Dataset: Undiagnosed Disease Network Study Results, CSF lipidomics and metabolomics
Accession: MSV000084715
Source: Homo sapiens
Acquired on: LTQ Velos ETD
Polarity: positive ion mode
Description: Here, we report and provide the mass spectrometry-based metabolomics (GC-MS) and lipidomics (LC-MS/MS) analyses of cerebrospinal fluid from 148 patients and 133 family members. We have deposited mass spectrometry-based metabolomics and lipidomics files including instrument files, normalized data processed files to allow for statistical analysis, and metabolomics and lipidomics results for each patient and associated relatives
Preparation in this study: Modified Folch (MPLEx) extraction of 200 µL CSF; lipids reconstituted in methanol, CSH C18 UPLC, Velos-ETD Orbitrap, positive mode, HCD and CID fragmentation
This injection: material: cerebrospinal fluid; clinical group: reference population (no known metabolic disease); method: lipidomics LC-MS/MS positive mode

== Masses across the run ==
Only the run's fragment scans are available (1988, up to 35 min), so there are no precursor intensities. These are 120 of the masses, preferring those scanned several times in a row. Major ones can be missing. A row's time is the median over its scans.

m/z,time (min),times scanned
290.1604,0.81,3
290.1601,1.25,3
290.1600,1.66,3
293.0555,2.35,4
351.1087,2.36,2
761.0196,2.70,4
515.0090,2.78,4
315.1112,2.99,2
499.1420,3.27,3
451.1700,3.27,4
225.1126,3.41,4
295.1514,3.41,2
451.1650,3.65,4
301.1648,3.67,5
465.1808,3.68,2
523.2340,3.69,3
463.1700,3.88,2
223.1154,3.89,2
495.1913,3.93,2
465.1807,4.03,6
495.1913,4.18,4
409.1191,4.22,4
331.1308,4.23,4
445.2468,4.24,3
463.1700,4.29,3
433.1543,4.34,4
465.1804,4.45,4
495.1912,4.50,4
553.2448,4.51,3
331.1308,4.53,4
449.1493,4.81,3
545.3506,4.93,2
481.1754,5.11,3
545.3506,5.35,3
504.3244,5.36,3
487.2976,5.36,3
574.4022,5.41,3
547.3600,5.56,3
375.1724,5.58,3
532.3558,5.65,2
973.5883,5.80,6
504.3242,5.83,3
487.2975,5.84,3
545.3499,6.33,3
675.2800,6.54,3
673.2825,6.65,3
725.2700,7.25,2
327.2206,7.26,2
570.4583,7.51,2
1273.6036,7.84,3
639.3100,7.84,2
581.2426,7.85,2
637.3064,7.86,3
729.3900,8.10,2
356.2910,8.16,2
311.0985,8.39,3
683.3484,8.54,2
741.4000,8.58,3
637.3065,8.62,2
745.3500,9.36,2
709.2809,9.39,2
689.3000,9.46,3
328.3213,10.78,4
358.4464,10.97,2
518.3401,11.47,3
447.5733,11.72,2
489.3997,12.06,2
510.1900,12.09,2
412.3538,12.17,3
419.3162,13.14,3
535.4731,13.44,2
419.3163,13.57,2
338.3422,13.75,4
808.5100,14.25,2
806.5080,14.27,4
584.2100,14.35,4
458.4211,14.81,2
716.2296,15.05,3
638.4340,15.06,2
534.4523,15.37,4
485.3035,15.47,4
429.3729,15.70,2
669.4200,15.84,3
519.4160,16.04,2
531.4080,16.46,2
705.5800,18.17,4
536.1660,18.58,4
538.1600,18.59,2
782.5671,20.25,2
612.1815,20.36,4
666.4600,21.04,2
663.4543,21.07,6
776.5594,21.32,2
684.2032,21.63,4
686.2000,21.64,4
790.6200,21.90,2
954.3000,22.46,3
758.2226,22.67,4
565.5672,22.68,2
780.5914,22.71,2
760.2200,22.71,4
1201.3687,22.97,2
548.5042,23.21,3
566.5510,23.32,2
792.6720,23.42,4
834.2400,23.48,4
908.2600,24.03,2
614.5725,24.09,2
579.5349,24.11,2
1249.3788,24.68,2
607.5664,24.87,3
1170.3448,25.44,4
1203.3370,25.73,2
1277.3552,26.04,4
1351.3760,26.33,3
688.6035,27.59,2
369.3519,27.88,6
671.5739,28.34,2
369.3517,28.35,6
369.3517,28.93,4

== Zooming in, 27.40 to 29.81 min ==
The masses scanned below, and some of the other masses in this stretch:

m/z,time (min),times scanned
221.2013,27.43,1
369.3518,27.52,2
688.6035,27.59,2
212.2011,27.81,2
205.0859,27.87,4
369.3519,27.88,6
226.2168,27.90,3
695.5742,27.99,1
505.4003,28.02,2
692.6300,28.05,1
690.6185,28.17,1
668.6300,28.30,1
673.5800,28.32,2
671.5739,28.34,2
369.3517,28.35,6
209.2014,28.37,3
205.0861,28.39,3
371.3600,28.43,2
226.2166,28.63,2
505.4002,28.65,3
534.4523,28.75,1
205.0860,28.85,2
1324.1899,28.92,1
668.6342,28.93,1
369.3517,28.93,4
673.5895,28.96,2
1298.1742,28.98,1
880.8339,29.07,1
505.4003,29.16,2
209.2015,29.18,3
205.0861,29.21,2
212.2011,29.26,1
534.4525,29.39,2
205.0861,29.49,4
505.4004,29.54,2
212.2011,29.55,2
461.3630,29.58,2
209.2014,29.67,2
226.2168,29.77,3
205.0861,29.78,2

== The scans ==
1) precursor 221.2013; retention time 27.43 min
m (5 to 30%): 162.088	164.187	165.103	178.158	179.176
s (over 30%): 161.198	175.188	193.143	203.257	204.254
No annotation.

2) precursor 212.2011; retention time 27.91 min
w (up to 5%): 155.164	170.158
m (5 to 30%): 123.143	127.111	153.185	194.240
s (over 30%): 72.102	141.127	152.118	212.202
Best ion formula, uncertain: C13H26NO+. This scan alone may not settle the call.

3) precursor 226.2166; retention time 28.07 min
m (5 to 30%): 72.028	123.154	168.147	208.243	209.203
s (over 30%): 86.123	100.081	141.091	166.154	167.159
Best ion formula, uncertain: C14H28NO+. This scan alone may not settle the call. Much of the strong signal is not assigned to this ion.

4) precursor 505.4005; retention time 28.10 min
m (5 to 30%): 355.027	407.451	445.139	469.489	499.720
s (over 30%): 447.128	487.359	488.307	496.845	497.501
Best ion formula, uncertain: C30H53N2O4+. This scan alone may not settle the call. Much of the strong signal is not assigned to this ion.

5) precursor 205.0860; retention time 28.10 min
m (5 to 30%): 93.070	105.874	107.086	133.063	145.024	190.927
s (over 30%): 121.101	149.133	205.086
Ion formula C12H13O3+; adduct and structure open. This scan alone may not settle the call.

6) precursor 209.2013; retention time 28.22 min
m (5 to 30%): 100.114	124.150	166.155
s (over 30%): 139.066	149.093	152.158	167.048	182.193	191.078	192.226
Ion formula C13H25N2+; adduct and structure open. This scan alone may not settle the call.

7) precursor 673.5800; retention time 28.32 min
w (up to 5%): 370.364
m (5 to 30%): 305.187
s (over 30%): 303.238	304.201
Best ion formula, uncertain: C45H76NaO2+. What was isolated is the M+2 isotope of that ion.

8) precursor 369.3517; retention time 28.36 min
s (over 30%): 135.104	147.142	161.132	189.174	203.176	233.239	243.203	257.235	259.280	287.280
Ion formula C27H45+; adduct and structure open. This scan alone may not settle the call. Much of the strong signal is not assigned to this ion.

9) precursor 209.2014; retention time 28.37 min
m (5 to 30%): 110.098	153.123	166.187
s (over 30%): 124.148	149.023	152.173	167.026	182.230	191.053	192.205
Ion formula C13H25N2+; adduct and structure open. This scan alone may not settle the call.

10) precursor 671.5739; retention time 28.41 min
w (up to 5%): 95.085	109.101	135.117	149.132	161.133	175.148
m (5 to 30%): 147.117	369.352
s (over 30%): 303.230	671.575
Tentatively the lipid CE 18:2 (C45H76O2, [M+Na]+).

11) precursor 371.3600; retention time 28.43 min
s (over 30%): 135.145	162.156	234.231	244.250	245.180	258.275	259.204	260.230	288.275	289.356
No annotation.

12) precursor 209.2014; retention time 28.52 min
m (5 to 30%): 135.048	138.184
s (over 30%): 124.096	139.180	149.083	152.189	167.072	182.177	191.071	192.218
Ion formula C13H25N2+; adduct and structure open. This scan alone may not settle the call.

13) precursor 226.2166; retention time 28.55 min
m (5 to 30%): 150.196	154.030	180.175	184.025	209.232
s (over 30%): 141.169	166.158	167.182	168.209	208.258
Best ion formula, uncertain: C14H28NO+. This scan alone may not settle the call.

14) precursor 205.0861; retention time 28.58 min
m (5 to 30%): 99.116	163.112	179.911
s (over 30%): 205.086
Best ion formula, uncertain: C12H13O3+.

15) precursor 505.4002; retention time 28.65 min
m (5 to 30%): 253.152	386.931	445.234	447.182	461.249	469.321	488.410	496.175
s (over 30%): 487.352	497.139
Best ion formula, uncertain: C30H53N2O4+. This scan alone may not settle the call. Much of the strong signal is not assigned to this ion.

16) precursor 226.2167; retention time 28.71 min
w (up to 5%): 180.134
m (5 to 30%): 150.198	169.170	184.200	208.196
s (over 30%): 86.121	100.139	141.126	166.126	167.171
Best ion formula, uncertain: C14H28NO+. This scan alone may not settle the call. Much of the strong signal is not assigned to this ion.

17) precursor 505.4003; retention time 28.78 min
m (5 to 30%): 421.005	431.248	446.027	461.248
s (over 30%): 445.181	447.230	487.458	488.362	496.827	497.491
Best ion formula, uncertain: C30H53N2O4+. This scan alone may not settle the call.

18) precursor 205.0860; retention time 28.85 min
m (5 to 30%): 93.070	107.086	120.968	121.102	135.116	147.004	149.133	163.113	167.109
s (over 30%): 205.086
Best ion formula, uncertain: C12H13O3+.

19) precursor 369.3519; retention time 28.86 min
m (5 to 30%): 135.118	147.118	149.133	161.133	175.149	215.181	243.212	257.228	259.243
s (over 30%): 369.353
[M+H-H2O]+ of C27H46O; best candidate, uncertain: Cholesterol, CC(C)CCCC(C)C1CCC2C3CC=C4CC(O)CCC4(C)C3CCC12C.
Ranked candidates for C27H46O [M+H-H2O]+: Cholesterol, CC(C)CCCC(C)C1CCC2C3CC=C4CC(O)CCC4(C)C3CCC12C 0.61; other 0.39

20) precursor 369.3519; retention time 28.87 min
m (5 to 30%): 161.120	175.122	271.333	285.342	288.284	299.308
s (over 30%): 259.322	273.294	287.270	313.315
Ion formula C27H45+; adduct and structure open. This scan alone may not settle the call. Much of the strong signal is not assigned to this ion.

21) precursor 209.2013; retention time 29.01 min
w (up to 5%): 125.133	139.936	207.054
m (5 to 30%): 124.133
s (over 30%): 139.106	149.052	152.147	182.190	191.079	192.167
Neutral losses: HCN to 182.190. Ion formula C13H25N2+; adduct and structure open. This scan alone may not settle the call.

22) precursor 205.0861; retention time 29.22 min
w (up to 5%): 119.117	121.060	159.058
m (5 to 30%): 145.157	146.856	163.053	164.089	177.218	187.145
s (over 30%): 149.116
Best ion formula, uncertain: C12H13O3+. This scan alone may not settle the call. Much of the strong signal is not assigned to this ion.

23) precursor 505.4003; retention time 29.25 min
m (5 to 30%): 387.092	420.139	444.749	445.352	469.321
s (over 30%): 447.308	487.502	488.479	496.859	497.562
Best ion formula, uncertain: C30H53N2O4+. This scan alone may not settle the call. Much of the strong signal is not assigned to this ion.

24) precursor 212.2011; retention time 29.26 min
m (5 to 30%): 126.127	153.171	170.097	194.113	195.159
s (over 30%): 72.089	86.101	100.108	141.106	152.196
Best ion formula, uncertain: C13H26NO+. This scan alone may not settle the call. Much of the strong signal is not assigned to this ion.

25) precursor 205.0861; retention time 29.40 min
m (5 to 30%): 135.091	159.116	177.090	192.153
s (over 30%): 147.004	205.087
Neutral losses: CO to 177.090. Best ion formula, uncertain: C12H13O3+.

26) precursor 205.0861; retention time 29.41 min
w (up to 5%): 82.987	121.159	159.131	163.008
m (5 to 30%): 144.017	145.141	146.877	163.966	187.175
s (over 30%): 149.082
Best ion formula, uncertain: C12H13O3+. This scan alone may not settle the call. Much of the strong signal is not assigned to this ion.

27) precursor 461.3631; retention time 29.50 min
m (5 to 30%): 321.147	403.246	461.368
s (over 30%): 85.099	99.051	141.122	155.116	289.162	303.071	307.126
Best ion formula, uncertain: C29H49O4+. This scan alone may not settle the call. Much of the strong signal is not assigned to this ion.

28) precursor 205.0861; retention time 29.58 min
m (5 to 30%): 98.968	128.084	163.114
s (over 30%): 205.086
Best ion formula, uncertain: C12H13O3+.

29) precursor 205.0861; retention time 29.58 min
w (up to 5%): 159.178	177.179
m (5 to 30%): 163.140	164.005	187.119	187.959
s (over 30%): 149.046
Likely siloxane background ion. This scan alone may not settle the call.

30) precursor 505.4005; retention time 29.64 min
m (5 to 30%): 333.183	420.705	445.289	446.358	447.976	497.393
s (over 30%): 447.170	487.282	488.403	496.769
Best ion formula, uncertain: C30H53N2O4+. This scan alone may not settle the call.

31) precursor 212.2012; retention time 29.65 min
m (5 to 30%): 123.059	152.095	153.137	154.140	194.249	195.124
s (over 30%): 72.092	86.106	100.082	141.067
Best ion formula, uncertain: C13H26NO+. Much of the strong signal is not assigned to this ion.

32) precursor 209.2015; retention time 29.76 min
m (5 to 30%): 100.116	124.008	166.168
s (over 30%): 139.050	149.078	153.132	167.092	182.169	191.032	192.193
Ion formula C13H25N2+; adduct and structure open. This scan alone may not settle the call.

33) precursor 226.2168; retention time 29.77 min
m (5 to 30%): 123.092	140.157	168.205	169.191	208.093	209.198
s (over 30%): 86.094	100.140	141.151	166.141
Best ion formula, uncertain: C14H28NO+. This scan alone may not settle the call. Much of the strong signal is not assigned to this ion.

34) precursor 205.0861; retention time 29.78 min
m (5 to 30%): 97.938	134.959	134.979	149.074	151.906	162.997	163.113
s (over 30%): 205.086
Ion formula C12H13O3+; adduct and structure open. This scan alone may not settle the call.

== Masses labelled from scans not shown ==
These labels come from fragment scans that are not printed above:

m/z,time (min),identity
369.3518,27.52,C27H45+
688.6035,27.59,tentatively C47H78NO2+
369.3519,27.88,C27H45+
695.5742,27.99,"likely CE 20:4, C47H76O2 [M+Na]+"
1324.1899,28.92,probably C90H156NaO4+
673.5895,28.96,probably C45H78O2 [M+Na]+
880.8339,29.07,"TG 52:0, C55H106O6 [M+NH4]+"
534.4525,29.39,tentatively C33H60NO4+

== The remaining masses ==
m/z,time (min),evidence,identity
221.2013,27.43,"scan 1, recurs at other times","unknown (perhaps background, or a peak's tail)"
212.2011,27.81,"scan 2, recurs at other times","tentatively C13H26NO+ (perhaps background, or a peak's tail)"
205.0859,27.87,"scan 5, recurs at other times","probably C12H13O3+ (perhaps background, or a peak's tail)"
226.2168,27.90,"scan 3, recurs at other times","tentatively C14H28NO+ (the spectrum may be mixed) (perhaps background, or a peak's tail)"
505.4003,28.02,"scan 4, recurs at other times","tentatively C30H53N2O4+ (the spectrum may be mixed) (perhaps background, or a peak's tail)"
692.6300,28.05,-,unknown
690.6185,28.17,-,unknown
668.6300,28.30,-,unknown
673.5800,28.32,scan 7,perhaps an isotope peak of C45H76NaO2+
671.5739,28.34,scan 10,"tentatively CE 18:2, C45H76O2 [M+Na]+"
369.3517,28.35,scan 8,probably C27H45+ (the spectrum may be mixed)
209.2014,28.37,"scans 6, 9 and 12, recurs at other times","probably C13H25N2+ (perhaps background, or a peak's tail)"
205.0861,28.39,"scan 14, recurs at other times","tentatively C12H13O3+ (perhaps background, or a peak's tail)"
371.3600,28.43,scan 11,unknown
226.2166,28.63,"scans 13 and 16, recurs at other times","tentatively C14H28NO+ (perhaps background, or a peak's tail)"
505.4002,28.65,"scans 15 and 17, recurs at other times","tentatively C30H53N2O4+ (the spectrum may be mixed) (perhaps background, or a peak's tail)"
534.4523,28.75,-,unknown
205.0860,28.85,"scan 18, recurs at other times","tentatively C12H13O3+ (perhaps background, or a peak's tail)"
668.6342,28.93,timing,probably [M+NH4]+ of the molecule that gives 673.5895 (C45H78O2)
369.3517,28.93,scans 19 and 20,"tentatively Cholesterol, C27H46O [M+H-H2O]+"
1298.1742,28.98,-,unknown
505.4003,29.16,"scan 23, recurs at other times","tentatively C30H53N2O4+ (the spectrum may be mixed) (perhaps background, or a peak's tail)"
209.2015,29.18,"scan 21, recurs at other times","probably C13H25N2+ (perhaps background, or a peak's tail)"
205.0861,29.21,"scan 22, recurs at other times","tentatively C12H13O3+ (the spectrum may be mixed) (perhaps background, or a peak's tail)"
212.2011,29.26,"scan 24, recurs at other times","tentatively C13H26NO+ (the spectrum may be mixed) (perhaps background, or a peak's tail)"
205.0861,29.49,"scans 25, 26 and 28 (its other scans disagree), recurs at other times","tentatively C12H13O3+ (perhaps background, or a peak's tail)"
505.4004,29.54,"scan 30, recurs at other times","tentatively C30H53N2O4+ (perhaps background, or a peak's tail)"
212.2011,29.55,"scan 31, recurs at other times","tentatively C13H26NO+ (the spectrum may be mixed) (perhaps background, or a peak's tail)"
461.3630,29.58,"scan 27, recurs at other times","tentatively C29H49O4+ (the spectrum may be mixed) (perhaps background, or a peak's tail)"
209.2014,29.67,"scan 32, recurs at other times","probably C13H25N2+ (perhaps background, or a peak's tail)"
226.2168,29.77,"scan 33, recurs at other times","tentatively C14H28NO+ (the spectrum may be mixed) (perhaps background, or a peak's tail)"
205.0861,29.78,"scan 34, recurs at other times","probably C12H13O3+ (perhaps background, or a peak's tail)"

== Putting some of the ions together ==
- At 28.96 min, 2 masses probably come from one molecule, C45H78O2: 673.5895 [M+Na]+ and 668.6342 [M+NH4]+.